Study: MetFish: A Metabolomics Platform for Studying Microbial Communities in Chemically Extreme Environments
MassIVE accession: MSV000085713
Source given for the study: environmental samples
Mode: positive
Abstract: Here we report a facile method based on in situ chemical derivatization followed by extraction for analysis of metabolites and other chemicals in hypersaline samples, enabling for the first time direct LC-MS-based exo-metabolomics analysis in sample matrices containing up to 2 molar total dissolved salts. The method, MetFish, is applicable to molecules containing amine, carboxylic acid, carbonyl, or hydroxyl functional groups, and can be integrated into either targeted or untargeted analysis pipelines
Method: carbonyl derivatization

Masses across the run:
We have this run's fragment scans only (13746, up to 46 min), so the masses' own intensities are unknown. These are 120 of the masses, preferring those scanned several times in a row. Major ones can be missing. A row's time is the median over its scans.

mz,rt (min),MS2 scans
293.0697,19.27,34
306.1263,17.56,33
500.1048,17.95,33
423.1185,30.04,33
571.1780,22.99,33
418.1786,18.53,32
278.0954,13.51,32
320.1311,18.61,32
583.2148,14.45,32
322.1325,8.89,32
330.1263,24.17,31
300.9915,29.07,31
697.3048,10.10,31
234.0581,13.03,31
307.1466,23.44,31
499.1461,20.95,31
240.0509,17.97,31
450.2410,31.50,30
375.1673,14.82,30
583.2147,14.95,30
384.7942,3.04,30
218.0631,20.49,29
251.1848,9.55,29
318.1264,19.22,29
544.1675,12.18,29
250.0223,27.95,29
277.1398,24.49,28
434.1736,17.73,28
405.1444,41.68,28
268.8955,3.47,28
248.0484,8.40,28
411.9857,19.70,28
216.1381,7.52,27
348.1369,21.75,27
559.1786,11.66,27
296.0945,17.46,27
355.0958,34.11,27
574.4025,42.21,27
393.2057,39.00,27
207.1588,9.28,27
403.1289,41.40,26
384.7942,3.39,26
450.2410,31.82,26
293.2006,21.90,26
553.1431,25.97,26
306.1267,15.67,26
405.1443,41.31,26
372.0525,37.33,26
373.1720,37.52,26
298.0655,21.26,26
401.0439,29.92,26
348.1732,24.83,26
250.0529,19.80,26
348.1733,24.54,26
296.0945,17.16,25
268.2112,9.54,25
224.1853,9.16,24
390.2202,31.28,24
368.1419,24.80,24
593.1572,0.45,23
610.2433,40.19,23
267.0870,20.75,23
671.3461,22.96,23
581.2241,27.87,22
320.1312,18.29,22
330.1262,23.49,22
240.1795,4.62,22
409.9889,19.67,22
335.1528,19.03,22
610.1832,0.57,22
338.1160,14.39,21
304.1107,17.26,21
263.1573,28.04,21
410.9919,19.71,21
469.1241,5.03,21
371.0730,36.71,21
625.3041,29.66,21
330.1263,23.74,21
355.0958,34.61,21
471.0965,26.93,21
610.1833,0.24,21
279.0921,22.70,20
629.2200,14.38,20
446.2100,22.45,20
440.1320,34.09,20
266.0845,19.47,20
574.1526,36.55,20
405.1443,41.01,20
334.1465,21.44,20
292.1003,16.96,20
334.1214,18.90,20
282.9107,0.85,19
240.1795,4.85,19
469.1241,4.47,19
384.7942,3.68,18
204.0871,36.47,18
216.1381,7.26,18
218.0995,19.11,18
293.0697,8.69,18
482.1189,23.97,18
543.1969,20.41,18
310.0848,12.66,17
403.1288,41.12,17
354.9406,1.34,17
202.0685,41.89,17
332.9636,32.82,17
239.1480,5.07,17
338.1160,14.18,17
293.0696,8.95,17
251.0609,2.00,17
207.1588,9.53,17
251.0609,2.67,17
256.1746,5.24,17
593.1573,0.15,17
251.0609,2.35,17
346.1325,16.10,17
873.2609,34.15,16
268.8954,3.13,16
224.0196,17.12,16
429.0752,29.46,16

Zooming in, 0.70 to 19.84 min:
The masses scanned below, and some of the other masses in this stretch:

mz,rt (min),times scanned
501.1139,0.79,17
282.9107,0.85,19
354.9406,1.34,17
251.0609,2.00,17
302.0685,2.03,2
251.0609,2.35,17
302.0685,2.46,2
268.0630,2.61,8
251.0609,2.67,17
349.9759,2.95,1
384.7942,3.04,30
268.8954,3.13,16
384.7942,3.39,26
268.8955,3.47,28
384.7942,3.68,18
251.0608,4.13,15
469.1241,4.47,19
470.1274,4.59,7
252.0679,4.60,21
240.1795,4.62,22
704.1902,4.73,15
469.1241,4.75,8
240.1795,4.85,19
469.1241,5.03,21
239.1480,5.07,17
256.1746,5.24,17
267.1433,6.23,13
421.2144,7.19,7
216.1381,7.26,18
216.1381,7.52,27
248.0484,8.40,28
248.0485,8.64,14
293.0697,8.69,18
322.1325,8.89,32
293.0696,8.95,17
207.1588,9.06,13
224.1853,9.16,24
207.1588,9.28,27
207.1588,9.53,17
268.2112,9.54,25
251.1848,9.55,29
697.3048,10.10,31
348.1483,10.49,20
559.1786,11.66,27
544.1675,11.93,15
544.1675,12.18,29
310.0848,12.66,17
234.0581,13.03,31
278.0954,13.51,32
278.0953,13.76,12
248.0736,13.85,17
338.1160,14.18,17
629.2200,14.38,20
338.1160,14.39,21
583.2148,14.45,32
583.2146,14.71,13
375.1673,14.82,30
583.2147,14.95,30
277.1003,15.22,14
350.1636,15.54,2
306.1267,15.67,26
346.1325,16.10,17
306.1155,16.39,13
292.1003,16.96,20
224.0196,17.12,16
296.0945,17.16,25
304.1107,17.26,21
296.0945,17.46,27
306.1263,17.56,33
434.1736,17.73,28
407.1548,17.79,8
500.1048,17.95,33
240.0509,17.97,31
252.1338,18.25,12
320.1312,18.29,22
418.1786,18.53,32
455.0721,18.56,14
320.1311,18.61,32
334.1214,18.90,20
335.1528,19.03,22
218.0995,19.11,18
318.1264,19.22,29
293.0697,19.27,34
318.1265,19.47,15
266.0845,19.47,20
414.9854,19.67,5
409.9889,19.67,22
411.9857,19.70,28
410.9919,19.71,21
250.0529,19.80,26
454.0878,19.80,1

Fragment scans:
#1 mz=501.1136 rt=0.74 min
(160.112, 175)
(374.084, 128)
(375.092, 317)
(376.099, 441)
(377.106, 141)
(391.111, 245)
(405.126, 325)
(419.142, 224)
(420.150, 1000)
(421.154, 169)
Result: Best ion formula, uncertain: C24H25N2O6S2+.
Peaks:
  m/z 160.112 C11H14N+
  m/z 374.084 C22H16NO3S+
  m/z 376.099 C22H18NO3S+ (loss of C2H7NO3S)
  m/z 391.111 C22H19N2O3S+ (loss of C2H6O3S)
  m/z 405.126 C23H21N2O3S+ (loss of CH4O3S)
  m/z 419.142 C24H23N2O3S+ (loss of H2O3S)
  m/z 420.150 C24H22NO6+ (loss of H3NS2)

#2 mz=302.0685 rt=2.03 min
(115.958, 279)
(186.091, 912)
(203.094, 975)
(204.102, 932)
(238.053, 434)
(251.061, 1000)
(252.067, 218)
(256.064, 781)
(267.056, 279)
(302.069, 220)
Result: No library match. Formula candidates: C12H16NO6S+ 0.71. If right, neutral C12H15NO6S, [M+H]+. Under C12H16NO6S+: peaks explained: 256.064 C11H14NO4S+, 238.053 C11H12NO3S+, 204.102 C12H14NO2+, 203.094 C9H15O5+. Losses from the precursor: CH2O2 to 256.064, CH2O2 + H2O to 238.053.

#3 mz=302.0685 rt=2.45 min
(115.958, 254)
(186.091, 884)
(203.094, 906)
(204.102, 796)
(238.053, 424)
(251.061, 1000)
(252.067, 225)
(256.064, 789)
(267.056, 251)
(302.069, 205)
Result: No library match. Formula candidates: C12H16NO6S+ 0.70. If right, neutral C12H15NO6S, [M+H]+. Under C12H16NO6S+: fragments: 256.064 C11H14NO4S+, 238.053 C11H12NO3S+, 204.102 C12H14NO2+, 203.094 C9H15O5+. Losses from the precursor: CH2O2 to 256.064, CH2O2 + H2O to 238.053.

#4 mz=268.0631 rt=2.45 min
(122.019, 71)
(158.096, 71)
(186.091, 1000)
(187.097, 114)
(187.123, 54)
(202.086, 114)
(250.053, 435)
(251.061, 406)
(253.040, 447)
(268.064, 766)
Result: Ion C12H14NO4S+, likely [M+H]+ of C12H13NO4S; structure open. Likely class: Naphthalenes.
Peaks:
  m/z 158.096 C11H12N+ (loss of CH2O4S)
  m/z 186.091 C12H12NO+ (loss of H2O3S)
  m/z 202.086 C12H12NO2+ (loss of H2O2S)
  m/z 250.053 C12H12NO3S+ (loss of H2O)
  m/z 268.064 C12H14NO4S+ precursor
Candidates for C12H13NO4S [M+H]+, with the chance of each:
  34% 5-(dimethylamino)-1-hydroxynaphthalene-2-sulfonic acid, CN(C)c1cccc2c(O)c(S(=O)(=O)O)ccc12
  3% 6-(dimethylamino)-4-hydroxynaphthalene-2-sulfonic acid, CN(C)c1ccc2cc(S(=O)(=O)O)cc(O)c2c1
  63% not listed

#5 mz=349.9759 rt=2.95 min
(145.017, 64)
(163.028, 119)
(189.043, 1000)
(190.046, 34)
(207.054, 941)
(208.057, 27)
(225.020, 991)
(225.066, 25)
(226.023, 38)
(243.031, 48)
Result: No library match. Formula candidates: C11H10Cl2N3O4S+ 0.08.

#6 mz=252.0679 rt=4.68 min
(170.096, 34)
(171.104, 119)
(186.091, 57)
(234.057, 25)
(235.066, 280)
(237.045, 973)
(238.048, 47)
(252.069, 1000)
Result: Tentatively Dansyl acid, CN(C)c1cccc2c(S(=O)(=O)O)cccc12 or a related isomer (C12H13NO3S, [M+H]+).
Peaks:
  m/z 186.091 C12H12NO+ (loss of H2O2S)
  m/z 252.069 C12H14NO3S+ precursor
Candidates for C12H13NO3S [M+H]+, with the chance of each:
  39% Dansyl acid, CN(C)c1cccc2c(S(=O)(=O)O)cccc12
  61% not listed

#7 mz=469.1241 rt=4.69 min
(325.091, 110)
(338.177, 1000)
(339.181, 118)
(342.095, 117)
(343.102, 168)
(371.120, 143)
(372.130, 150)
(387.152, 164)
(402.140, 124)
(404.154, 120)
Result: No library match. Formula candidates: C24H25N2O4S2+ 0.20.

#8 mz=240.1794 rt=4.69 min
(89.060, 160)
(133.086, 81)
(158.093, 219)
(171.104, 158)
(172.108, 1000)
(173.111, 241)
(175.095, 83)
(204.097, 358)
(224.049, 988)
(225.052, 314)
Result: Best ion formula, uncertain: C10H26NO5+. Much of the strong signal is not assigned to this ion.

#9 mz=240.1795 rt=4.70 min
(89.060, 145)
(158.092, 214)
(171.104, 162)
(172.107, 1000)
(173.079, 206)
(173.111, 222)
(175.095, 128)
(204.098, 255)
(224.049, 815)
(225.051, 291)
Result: Best ion formula, uncertain: C10H26NO5+. Much of the strong signal is not assigned to this ion.

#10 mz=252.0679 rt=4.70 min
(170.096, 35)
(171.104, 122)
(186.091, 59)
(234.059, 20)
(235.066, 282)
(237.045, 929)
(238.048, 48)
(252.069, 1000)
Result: Tentatively Dansyl acid, CN(C)c1cccc2c(S(=O)(=O)O)cccc12 or a related isomer (C12H13NO3S, [M+H]+). Likely class: Naphthalenes.
Peaks:
  m/z 186.091 C12H12NO+ (loss of H2O2S)
  m/z 252.069 C12H14NO3S+ precursor
Candidates for C12H13NO3S [M+H]+, with the chance of each:
  39% Dansyl acid, CN(C)c1cccc2c(S(=O)(=O)O)cccc12
  61% not listed

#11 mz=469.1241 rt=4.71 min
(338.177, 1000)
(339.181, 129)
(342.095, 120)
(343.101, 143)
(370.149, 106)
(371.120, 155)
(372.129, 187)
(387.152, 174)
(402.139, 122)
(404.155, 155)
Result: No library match. Formula candidates: C24H25N2O4S2+ 0.20.

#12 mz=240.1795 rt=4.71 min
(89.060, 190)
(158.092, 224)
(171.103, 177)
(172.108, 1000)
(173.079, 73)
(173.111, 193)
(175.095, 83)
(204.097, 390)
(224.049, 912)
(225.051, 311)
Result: Best ion formula, uncertain: C10H26NO5+. Much of the strong signal is not assigned to this ion.

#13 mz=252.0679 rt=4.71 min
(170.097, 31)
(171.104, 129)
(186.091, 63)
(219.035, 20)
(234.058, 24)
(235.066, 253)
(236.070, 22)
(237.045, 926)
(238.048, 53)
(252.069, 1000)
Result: Tentatively Dansyl acid, CN(C)c1cccc2c(S(=O)(=O)O)cccc12 or a related isomer (C12H13NO3S, [M+H]+). Likely class: Naphthalenes.
Peaks:
  m/z 186.091 C12H12NO+ (loss of H2O2S)
  m/z 252.069 C12H14NO3S+ precursor
Candidates for C12H13NO3S [M+H]+, with the chance of each:
  39% Dansyl acid, CN(C)c1cccc2c(S(=O)(=O)O)cccc12
  61% not listed

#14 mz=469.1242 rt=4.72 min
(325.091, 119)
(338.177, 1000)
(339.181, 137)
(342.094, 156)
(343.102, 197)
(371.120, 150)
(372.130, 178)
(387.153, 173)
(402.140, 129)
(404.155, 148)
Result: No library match. Formula candidates: C24H25N2O4S2+ 0.14.

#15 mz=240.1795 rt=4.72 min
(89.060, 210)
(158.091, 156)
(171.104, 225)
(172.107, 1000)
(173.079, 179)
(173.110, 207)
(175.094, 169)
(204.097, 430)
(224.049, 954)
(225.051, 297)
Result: Best ion formula, uncertain: C10H26NO5+. Much of the strong signal is not assigned to this ion.

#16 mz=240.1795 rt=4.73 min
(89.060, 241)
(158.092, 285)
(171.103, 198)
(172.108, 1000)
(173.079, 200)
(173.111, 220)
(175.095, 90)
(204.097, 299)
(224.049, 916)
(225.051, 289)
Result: Best ion formula, uncertain: C10H26NO5+.

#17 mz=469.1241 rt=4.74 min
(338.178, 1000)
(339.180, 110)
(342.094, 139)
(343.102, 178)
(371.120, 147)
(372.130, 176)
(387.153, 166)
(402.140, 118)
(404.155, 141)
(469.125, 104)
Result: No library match. Formula candidates: C24H25N2O4S2+ 0.22.

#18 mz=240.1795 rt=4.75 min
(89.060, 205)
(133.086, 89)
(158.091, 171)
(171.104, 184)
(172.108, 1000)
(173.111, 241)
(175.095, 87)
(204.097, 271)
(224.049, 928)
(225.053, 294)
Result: Best ion formula, uncertain: C10H26NO5+.

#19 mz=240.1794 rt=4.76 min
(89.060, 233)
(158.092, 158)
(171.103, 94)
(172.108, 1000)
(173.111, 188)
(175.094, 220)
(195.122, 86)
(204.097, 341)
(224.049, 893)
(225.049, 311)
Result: Best ion formula, uncertain: C10H26NO5+.

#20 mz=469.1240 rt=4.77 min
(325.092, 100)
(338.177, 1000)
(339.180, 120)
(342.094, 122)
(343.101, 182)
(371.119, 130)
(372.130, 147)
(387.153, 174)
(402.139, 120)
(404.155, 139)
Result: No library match. Formula candidates: C24H25N2O4S2+ 0.18.

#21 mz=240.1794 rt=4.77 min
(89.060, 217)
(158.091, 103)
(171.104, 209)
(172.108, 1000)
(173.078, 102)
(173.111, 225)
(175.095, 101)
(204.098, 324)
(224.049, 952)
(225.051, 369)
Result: Best ion formula, uncertain: C10H26NO5+. Much of the strong signal is not assigned to this ion.

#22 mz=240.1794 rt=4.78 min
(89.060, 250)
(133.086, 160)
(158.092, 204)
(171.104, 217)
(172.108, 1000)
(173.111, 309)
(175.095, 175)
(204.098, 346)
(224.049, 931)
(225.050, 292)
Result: Best ion formula, uncertain: C10H26NO5+. Much of the strong signal is not assigned to this ion.

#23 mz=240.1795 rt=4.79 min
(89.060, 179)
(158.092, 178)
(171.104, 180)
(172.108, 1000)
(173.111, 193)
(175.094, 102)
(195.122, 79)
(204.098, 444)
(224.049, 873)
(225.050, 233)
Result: Best ion formula, uncertain: C10H26NO5+.

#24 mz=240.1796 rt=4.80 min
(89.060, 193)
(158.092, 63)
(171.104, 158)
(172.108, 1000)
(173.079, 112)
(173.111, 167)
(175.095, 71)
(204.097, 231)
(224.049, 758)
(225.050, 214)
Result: Best ion formula, uncertain: C10H26NO5+. Much of the strong signal is not assigned to this ion.

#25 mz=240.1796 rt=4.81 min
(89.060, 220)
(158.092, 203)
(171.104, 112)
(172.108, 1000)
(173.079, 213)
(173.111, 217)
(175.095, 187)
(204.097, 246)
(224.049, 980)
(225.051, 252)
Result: Best ion formula, uncertain: C10H26NO5+.

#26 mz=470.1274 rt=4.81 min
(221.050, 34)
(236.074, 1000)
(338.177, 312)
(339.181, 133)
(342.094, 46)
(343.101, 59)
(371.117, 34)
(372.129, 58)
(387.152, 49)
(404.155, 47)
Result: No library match. Formula candidates: C24H24NO7S+ 0.14.

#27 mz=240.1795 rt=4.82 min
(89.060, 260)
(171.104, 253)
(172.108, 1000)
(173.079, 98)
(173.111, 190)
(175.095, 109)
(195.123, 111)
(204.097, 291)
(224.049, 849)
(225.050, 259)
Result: Best ion formula, uncertain: C10H26NO5+.

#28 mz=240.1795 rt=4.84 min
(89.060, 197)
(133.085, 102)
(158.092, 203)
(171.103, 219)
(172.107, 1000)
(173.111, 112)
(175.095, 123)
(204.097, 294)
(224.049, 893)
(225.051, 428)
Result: Best ion formula, uncertain: C10H26NO5+. Much of the strong signal is not assigned to this ion.

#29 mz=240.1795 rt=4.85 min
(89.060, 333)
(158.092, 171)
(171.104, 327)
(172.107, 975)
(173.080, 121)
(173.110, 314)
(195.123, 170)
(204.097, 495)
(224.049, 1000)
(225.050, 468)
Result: Best ion formula, uncertain: C10H26NO5+.

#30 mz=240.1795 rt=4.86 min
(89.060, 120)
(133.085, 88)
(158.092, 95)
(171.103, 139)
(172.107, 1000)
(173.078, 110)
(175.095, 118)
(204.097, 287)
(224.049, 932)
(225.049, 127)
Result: Best ion formula, uncertain: C10H26NO5+. Much of the strong signal is not assigned to this ion.

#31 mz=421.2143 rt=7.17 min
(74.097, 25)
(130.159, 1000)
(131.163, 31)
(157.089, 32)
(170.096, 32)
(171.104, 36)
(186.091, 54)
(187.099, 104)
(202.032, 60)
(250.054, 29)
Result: Ion C22H33N2O4S+, likely [M+H]+ of C22H32N2O4S; structure open.
Peaks:
  m/z 130.159 C8H20N+
  m/z 186.091 C12H12NO+
  m/z 187.099 C9H15O4+
  m/z 202.032 C11H8NOS+

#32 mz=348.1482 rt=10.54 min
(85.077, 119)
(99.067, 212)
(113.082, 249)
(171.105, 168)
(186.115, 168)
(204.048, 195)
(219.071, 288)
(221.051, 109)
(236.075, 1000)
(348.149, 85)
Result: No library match. Formula candidates: C16H22N5O2S+ 0.16. Low-mass fragments fit 85.077 C4H9N2+.

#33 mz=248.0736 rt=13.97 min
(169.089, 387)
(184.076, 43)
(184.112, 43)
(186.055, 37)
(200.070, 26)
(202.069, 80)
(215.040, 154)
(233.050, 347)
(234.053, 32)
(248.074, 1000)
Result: Ion C13H14NO2S+, likely [M+H]+ of C13H13NO2S; structure open.
Peaks:
  m/z 184.076 C12H10NO+ (loss of CH4OS)
  m/z 184.112 C13H14N+ (loss of O2S)
  m/z 186.055 C11H8NO2+ (loss of C2H6S)
  m/z 200.070 C12H10NO2+ (loss of CH4S)
  m/z 202.069 C12H12NS+ (loss of CH2O2)
  m/z 248.074 C13H14NO2S+ precursor

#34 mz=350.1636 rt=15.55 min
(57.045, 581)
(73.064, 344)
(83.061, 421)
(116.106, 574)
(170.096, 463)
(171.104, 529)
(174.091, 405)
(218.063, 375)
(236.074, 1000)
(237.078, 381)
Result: Best ion formula, uncertain: C16H24N5O2S+.
Peaks:
  m/z 57.045 C2H5N2+
  m/z 73.064 C4H9O+
  m/z 83.061 C4H7N2+
  m/z 170.096 C12H12N+ (loss of C4H12N4O2S)
  m/z 218.063 C12H12NOS+ (loss of C4H12N4O)

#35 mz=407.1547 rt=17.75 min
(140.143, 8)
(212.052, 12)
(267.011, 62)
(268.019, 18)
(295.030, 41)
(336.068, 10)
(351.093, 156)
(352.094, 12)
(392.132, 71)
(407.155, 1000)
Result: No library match. Formula candidates: C18H23N4O7+ 0.15. Losses from the precursor: C4H8 to 351.093.

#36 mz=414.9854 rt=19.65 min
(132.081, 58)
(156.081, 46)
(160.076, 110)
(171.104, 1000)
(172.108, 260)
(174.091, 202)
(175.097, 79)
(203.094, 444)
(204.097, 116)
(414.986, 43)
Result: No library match. Formula candidates: C12H17BrKN4O3S+ 0.36.

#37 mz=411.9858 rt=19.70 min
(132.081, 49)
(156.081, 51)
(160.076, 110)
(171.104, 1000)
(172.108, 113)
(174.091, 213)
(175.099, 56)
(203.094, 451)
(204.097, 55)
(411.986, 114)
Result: Best ion formula, uncertain: C14H15Cl3N3O3S+. What was isolated is the M+2 isotope of that ion.

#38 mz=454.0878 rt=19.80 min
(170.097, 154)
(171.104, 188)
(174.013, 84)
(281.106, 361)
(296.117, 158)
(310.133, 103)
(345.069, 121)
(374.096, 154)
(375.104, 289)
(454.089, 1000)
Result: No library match. Formula candidates: C22H20N3O4S2+ 0.10.

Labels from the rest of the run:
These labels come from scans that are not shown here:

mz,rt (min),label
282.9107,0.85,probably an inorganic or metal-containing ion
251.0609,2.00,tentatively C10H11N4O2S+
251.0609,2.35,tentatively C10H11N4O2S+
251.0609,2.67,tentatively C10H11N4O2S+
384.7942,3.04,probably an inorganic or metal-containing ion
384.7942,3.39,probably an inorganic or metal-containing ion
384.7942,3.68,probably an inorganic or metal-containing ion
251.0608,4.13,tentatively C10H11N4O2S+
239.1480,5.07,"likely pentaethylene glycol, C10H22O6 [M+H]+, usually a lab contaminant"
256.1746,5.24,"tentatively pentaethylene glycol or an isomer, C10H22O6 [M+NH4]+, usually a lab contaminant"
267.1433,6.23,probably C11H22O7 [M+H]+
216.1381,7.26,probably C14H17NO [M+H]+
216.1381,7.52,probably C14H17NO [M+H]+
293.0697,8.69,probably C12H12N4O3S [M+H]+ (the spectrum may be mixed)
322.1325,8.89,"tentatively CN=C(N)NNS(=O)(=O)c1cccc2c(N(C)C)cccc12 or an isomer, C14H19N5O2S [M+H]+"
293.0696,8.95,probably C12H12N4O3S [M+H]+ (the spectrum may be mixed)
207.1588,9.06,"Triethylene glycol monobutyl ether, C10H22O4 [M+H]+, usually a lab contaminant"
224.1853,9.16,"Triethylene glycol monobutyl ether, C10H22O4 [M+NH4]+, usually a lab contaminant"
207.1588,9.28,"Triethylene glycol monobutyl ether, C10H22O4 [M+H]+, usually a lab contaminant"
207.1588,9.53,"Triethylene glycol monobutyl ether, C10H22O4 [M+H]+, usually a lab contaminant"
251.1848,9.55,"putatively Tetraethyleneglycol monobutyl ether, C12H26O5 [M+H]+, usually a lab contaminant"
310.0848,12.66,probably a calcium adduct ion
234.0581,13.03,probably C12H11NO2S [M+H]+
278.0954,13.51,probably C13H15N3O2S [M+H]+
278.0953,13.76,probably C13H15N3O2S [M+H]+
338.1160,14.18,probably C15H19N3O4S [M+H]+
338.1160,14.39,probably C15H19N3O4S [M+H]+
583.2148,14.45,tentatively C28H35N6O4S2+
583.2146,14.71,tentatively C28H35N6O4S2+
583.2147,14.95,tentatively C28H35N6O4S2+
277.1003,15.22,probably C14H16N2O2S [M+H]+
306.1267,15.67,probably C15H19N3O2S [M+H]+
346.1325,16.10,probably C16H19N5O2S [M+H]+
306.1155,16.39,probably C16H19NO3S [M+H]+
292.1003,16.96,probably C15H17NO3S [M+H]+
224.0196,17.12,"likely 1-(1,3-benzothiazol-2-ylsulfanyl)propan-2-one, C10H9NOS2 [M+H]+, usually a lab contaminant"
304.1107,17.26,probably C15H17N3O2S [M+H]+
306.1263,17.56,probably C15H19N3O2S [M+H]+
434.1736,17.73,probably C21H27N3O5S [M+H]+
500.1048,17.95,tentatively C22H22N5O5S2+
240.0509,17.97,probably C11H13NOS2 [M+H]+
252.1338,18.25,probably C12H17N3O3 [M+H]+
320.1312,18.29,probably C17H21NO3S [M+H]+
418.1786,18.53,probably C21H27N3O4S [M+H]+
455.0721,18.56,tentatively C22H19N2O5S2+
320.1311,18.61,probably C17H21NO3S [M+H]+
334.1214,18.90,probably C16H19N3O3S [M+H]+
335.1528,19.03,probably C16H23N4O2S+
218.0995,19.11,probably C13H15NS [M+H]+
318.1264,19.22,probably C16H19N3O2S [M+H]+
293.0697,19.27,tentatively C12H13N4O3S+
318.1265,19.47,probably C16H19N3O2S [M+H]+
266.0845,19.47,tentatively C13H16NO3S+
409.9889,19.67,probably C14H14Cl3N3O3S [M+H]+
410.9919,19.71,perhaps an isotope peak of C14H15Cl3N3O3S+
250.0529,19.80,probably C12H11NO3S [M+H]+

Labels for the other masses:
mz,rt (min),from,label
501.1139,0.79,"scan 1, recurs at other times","tentatively C24H25N2O6S2+ (perhaps background, or a peak's tail)"
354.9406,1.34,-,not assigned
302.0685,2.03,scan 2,not assigned
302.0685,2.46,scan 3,not assigned
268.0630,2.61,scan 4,probably C12H13NO4S [M+H]+
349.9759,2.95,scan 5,not assigned
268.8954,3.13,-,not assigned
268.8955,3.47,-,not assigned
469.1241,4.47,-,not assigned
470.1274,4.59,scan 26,not assigned
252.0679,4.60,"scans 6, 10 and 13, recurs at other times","tentatively Dansyl acid or an isomer, C12H13NO3S [M+H]+ (perhaps background, or a peak's tail)"
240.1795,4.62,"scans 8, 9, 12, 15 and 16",tentatively C10H26NO5+ (the spectrum may be mixed)
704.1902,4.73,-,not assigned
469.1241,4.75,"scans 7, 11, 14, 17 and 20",not assigned
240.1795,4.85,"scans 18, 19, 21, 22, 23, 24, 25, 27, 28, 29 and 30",tentatively C10H26NO5+
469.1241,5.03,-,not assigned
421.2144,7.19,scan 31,probably C22H32N2O4S [M+H]+
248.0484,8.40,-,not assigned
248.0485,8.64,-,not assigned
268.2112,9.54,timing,"probably [M+NH4]+ of the molecule that gives 251.1848 (putatively Tetraethyleneglycol monobutyl ether), usually a lab contaminant"
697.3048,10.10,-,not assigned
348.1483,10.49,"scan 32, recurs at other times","not assigned (perhaps background, or a peak's tail)"
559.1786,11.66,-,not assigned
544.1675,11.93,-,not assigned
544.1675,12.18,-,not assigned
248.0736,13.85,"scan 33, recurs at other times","probably C13H13NO2S [M+H]+ (perhaps background, or a peak's tail)"
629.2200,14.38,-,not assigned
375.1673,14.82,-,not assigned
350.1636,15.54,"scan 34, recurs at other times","tentatively C16H24N5O2S+ (perhaps background, or a peak's tail)"
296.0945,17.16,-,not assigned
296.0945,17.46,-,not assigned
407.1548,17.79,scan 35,not assigned
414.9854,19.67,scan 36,not assigned
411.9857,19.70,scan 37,perhaps an isotope peak of C14H15Cl3N3O3S+
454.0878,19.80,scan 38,not assigned

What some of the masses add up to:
- At 9.55 min, 2 masses probably come from one molecule, putatively Tetraethyleneglycol monobutyl ether (C12H26O5), usually a lab contaminant: 251.1848 [M+H]+ and 268.2112 [M+NH4]+.